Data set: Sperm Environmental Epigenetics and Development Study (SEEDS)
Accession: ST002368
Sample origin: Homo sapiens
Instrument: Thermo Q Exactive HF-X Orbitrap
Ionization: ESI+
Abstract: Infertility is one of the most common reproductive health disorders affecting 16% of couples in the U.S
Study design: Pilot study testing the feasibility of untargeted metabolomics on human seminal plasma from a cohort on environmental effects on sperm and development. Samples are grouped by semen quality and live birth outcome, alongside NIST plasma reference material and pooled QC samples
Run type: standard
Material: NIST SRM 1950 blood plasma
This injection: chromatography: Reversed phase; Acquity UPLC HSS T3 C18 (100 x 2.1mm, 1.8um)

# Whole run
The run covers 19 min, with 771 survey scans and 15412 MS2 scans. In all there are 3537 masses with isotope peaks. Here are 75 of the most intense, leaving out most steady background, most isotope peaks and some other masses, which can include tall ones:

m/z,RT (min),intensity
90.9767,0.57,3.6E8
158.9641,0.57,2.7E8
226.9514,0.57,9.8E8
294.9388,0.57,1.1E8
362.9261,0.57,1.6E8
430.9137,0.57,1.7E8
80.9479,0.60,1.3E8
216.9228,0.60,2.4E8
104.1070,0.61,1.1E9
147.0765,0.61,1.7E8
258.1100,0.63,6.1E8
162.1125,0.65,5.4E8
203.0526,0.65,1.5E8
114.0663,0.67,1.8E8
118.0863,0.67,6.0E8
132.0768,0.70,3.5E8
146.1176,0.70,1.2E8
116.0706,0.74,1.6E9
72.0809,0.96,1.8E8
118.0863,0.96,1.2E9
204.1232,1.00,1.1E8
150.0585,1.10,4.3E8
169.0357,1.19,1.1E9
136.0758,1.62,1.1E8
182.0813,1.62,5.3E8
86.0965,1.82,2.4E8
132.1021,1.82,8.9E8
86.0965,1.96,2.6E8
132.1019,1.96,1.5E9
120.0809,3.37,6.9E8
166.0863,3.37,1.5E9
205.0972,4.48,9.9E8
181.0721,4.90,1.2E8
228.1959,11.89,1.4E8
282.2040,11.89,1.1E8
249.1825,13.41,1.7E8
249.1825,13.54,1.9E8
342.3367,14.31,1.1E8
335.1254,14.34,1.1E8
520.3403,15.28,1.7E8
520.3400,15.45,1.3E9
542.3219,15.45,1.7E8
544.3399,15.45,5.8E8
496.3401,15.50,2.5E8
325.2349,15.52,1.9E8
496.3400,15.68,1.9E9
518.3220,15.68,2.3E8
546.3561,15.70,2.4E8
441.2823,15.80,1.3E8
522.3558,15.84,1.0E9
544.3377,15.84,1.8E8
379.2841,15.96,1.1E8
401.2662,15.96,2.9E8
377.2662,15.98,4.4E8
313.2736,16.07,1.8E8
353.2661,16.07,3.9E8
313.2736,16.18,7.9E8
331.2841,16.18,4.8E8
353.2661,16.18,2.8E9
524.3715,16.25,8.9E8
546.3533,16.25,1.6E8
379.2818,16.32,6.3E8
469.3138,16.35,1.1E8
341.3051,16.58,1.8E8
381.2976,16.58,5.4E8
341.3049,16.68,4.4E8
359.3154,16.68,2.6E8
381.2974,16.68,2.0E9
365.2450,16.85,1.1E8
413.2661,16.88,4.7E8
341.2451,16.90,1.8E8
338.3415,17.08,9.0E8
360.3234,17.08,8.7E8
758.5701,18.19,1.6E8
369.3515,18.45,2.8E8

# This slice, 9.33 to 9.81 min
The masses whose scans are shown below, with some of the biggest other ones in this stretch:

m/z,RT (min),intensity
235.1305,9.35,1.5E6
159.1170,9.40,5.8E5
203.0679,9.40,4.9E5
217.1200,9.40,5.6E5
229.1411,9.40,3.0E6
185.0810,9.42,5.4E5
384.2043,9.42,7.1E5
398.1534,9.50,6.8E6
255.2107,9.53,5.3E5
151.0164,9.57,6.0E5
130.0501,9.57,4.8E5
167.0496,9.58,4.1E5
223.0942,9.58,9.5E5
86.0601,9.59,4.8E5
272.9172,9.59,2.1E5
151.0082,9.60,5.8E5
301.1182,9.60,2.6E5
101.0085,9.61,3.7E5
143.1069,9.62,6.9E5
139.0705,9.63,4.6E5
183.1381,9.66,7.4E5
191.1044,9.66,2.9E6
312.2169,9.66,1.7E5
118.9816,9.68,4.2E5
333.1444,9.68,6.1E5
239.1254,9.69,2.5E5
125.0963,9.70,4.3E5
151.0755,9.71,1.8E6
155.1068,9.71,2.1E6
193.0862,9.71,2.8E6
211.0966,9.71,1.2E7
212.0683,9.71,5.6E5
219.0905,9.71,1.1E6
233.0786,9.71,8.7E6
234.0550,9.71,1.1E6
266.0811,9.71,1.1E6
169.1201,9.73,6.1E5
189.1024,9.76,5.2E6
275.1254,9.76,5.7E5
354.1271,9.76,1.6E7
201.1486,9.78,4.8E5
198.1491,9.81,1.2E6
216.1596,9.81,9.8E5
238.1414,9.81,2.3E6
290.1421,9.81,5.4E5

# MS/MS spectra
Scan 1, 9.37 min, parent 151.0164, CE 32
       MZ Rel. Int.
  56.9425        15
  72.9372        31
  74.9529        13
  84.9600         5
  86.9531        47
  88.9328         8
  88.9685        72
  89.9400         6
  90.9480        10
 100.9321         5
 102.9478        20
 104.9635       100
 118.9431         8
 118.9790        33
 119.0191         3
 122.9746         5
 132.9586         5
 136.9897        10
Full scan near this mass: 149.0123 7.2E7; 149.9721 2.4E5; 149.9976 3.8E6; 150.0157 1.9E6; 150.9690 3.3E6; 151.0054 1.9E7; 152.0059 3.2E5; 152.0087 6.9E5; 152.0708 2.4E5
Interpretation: Likely inorganic or metal-containing ion. (p = 0.80) The spectrum may be mixed.

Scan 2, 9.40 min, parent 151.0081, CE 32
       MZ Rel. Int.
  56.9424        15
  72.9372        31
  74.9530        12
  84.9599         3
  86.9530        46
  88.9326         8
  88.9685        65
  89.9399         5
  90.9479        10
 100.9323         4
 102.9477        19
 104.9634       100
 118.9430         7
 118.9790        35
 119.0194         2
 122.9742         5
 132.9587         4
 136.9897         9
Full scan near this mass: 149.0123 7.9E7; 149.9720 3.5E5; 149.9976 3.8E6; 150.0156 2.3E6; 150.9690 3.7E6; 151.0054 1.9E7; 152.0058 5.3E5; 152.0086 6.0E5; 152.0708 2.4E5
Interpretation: Likely inorganic or metal-containing ion. (p = 0.80)

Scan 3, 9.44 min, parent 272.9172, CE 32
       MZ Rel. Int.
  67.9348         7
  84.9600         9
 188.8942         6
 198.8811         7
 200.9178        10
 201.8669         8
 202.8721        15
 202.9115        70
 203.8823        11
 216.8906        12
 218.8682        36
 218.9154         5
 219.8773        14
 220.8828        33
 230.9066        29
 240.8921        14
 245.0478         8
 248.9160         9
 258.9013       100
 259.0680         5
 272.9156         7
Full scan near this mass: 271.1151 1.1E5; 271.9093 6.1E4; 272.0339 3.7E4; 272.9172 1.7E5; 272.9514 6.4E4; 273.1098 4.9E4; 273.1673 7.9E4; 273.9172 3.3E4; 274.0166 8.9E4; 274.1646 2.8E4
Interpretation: Likely inorganic or metal-containing ion. (p = 0.80) The spectrum may be mixed.

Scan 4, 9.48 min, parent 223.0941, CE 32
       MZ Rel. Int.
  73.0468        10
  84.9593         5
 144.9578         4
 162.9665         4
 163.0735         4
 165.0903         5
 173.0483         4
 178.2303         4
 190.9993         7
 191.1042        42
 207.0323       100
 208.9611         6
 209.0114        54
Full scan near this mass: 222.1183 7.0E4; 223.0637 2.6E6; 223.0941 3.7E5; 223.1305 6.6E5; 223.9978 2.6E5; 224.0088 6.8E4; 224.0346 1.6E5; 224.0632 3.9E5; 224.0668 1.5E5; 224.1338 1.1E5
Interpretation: Likely siloxane background ion. (p = 0.95) The spectrum may be mixed.

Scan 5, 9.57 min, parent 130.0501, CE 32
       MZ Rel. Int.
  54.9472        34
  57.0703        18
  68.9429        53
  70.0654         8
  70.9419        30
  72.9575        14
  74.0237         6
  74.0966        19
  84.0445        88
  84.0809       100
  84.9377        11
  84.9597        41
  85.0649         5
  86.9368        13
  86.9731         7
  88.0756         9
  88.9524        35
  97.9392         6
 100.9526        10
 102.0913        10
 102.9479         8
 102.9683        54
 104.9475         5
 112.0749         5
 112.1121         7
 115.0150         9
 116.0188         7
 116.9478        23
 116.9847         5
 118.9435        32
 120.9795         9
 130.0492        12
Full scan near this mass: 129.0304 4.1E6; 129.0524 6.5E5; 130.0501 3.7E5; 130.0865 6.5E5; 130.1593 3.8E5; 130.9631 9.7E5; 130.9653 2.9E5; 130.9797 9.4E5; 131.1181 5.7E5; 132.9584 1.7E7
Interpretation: Likely formula C5H7NO3 ([M+H]+, ion C5H8NO3+). Some main peaks are unassigned, so the spectrum may be mixed. The spectrum may be mixed.

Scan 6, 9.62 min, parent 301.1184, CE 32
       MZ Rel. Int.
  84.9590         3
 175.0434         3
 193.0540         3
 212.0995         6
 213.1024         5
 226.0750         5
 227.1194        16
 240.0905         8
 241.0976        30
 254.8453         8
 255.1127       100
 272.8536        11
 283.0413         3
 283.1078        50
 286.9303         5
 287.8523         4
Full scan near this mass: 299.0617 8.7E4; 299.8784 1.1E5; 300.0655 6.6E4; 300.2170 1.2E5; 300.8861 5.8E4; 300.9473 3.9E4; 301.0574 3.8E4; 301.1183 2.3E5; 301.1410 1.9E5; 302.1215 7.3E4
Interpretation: Likely formula C16H16N2O4 ([M+H]+, ion C16H17N2O4+). (p = 0.84) The spectrum may be mixed.
Ranked candidates for C16H16N2O4 [M+H]+:
  C=CC1=C(C)C(=CC2=C(C)C(=CCC(=O)O)C(=O)N2)NC1=O (in silico), p=0.05
  C=CC1=C(C)C(=O)NC1=CC1=C(C)C(=CCC(=O)O)C(=O)N1 (in silico), p=0.05
  something else, p=0.90
Peak assignments:
  m/z 283.1078 C16H15N2O3+ (loss of H2O)
  m/z 255.1127 C15H15N2O2+ (loss of CH2O2)
  m/z 241.0976 C14H13N2O2+ (loss of C2H4O2)
  m/z 213.1024 C13H13N2O+ (loss of C3H4O3)

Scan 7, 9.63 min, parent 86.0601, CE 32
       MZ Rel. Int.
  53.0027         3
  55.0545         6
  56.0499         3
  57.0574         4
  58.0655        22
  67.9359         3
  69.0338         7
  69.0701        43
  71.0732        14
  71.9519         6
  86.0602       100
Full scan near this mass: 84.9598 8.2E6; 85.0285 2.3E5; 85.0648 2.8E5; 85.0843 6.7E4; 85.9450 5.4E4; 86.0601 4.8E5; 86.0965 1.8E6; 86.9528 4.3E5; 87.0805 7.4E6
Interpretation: Composition C4H8NO+; not identified further. Possibly formed in the source. The spectrum may be mixed.

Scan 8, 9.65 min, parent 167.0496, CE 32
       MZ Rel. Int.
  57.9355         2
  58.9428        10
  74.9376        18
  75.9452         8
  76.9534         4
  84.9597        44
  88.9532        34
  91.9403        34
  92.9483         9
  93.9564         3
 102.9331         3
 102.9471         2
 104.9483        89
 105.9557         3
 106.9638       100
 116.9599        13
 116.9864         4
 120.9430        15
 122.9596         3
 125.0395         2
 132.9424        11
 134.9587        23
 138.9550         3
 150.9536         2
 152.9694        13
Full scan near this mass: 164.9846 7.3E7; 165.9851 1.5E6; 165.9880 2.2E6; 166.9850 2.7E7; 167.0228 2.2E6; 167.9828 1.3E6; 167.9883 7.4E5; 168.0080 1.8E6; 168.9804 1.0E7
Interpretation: Likely inorganic or metal-containing ion. (p = 0.80) The spectrum may be mixed.

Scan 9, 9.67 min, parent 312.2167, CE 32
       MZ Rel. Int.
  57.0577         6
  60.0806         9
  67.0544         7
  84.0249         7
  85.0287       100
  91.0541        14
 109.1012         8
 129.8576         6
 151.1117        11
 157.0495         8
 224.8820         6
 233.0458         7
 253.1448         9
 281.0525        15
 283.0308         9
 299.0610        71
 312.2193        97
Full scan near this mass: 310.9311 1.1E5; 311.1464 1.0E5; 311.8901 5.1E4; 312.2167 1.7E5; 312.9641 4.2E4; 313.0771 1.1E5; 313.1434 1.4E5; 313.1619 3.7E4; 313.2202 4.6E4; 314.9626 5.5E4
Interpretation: CAR 10:2, C17H29NO4, [M+H]+; acylcarnitine by its class-specific fragments. Double-bond position and branching are not determined.
Peak assignments:
  m/z 312.2193 C17H30NO4+ precursor
  m/z 157.0495 C7H9O4+
  m/z 151.1117 C10H15O+
  m/z 109.1012 C8H13+
  m/z 91.0541 C7H7+
  m/z 85.0287 C4H5O2+
  m/z 67.0544 C5H7+
  m/z 60.0806 C3H10N+

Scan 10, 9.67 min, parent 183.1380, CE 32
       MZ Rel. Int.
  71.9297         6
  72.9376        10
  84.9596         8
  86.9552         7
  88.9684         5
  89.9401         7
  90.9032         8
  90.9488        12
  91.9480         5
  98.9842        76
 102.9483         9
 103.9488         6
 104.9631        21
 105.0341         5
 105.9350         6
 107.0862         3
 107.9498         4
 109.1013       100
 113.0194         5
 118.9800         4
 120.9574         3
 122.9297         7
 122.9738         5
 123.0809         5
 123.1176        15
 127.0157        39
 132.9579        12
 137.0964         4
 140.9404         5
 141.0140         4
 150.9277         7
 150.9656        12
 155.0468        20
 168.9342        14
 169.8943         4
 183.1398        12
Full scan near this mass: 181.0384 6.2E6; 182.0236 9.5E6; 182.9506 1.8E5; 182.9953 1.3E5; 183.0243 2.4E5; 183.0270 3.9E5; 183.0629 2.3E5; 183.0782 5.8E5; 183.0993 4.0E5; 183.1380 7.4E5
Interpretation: Ion formula probably C11H19O2+. The call may need more than this one scan. Some main peaks are unassigned, so the spectrum may be mixed. The spectrum may be mixed.

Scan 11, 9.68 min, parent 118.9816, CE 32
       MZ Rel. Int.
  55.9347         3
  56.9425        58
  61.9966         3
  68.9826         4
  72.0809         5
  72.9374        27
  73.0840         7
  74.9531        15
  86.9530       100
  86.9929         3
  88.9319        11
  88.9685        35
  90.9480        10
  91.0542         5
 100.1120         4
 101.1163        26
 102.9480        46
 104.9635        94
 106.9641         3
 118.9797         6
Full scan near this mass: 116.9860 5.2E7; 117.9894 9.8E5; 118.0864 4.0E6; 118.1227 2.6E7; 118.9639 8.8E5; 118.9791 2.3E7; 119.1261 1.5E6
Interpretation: Likely inorganic or metal-containing ion. (p = 0.80)

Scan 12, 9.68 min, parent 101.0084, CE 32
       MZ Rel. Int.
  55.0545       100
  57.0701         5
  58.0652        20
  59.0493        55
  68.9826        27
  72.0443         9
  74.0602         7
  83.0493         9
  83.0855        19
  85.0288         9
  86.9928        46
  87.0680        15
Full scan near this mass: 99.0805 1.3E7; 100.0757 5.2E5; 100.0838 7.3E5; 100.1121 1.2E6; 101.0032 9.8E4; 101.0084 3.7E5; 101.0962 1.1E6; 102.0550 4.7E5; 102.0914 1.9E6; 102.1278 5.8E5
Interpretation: No annotation. The spectrum may be mixed.

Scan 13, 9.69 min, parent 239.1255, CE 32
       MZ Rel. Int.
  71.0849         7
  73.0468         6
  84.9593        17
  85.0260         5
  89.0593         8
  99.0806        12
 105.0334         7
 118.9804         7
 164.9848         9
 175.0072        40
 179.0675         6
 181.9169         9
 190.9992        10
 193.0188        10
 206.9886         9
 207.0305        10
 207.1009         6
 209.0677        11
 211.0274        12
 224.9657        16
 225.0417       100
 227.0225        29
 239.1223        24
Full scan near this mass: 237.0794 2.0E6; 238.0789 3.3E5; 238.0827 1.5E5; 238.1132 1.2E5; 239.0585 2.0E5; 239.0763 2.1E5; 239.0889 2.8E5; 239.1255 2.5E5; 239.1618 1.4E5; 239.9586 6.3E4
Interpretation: Likely siloxane background ion. (p = 0.95) The spectrum may be mixed.

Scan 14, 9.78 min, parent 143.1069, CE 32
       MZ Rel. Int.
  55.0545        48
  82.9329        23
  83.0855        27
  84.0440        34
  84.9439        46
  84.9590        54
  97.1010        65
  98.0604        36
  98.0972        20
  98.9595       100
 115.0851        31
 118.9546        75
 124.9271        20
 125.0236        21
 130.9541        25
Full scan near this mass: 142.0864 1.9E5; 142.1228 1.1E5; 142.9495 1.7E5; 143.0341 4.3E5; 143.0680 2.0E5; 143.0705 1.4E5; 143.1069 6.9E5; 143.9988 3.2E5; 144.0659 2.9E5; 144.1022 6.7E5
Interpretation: Composition C8H15O2+; not identified further. This scan alone may not settle the call. The spectrum may be mixed.

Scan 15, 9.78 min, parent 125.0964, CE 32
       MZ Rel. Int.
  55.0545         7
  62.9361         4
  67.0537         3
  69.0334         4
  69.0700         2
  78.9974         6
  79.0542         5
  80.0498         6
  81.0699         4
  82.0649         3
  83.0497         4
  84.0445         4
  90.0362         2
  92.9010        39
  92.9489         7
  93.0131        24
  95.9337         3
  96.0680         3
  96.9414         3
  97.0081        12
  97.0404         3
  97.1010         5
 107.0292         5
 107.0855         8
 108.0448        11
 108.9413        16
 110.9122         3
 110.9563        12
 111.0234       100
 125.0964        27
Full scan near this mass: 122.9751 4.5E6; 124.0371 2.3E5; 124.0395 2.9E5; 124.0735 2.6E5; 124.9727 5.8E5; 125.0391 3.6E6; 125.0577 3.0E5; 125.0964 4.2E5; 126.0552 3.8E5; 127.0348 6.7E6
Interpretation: Ion formula probably C8H13O+. Another ion of the same compound would help confirm this. Some main peaks are unassigned, so the spectrum may be mixed. The spectrum may be mixed.

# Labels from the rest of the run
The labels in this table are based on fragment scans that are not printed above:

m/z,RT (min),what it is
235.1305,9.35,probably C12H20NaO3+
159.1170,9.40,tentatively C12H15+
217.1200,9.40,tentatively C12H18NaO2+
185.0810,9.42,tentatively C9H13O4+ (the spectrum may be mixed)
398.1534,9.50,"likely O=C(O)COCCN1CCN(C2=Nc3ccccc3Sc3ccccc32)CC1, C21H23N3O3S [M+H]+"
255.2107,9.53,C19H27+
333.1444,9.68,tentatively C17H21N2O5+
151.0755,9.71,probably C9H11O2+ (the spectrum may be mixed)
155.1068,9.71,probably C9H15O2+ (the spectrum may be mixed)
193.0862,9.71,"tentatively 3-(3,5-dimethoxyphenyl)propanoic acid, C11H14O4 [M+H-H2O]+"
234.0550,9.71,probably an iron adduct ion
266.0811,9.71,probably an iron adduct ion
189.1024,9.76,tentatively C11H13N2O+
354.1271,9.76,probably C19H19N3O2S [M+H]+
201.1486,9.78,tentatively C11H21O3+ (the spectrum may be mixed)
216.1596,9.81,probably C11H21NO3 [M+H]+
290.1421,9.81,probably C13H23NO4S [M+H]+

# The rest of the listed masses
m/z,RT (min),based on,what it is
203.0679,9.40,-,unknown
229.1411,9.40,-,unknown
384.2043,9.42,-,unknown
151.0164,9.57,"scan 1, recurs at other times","probably an inorganic or metal-containing ion (perhaps background, or a peak's tail)"
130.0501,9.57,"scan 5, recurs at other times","probably C5H7NO3 [M+H]+ (the spectrum may be mixed) (perhaps background, or a peak's tail)"
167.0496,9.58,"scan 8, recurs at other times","probably an inorganic or metal-containing ion (perhaps background, or a peak's tail)"
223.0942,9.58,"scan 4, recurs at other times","probably a siloxane background ion (perhaps background, or a peak's tail)"
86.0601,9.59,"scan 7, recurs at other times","probably C4H8NO+ (the spectrum may be mixed) (perhaps background, or a peak's tail)"
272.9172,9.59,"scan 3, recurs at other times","probably an inorganic or metal-containing ion (perhaps background, or a peak's tail)"
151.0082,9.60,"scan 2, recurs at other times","probably an inorganic or metal-containing ion (perhaps background, or a peak's tail)"
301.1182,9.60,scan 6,probably C16H16N2O4 [M+H]+ (the spectrum may be mixed)
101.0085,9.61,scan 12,unknown
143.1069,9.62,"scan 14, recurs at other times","probably C8H15O2+ (the spectrum may be mixed) (perhaps background, or a peak's tail)"
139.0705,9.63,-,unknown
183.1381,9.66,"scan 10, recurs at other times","tentatively C11H19O2+ (the spectrum may be mixed) (perhaps background, or a peak's tail)"
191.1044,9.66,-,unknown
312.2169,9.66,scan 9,"CAR 10:2, C17H29NO4 [M+H]+"
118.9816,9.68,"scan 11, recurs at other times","probably an inorganic or metal-containing ion (perhaps background, or a peak's tail)"
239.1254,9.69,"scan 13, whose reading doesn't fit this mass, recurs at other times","unknown (perhaps background, or a peak's tail)"
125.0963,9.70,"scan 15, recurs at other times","tentatively C8H13O+ (the spectrum may be mixed) (perhaps background, or a peak's tail)"
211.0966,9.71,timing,"probably [M+H]+ of the molecule that gives 193.0862 (tentatively 3-(3,5-dimethoxyphenyl)propanoic acid)"
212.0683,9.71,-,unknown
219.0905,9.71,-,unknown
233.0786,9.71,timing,"probably [M+Na]+ of the molecule that gives 193.0862 (tentatively 3-(3,5-dimethoxyphenyl)propanoic acid)"
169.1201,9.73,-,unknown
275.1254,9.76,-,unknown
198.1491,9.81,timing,probably [M+H-H2O]+ of the molecule that gives 216.1596 (C11H21NO3)
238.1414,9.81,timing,probably [M+Na]+ of the molecule that gives 216.1596 (C11H21NO3)

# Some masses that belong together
- At 9.71 min, 3 masses probably come from one molecule, tentatively 3-(3,5-dimethoxyphenyl)propanoic acid (C11H14O4): 193.0862 [M+H-H2O]+, 211.0966 [M+H]+ and 233.0786 [M+Na]+.
- At 9.81 min, 3 masses probably come from one molecule, C11H21NO3: 216.1596 [M+H]+, 238.1414 [M+Na]+ and 198.1491 [M+H-H2O]+.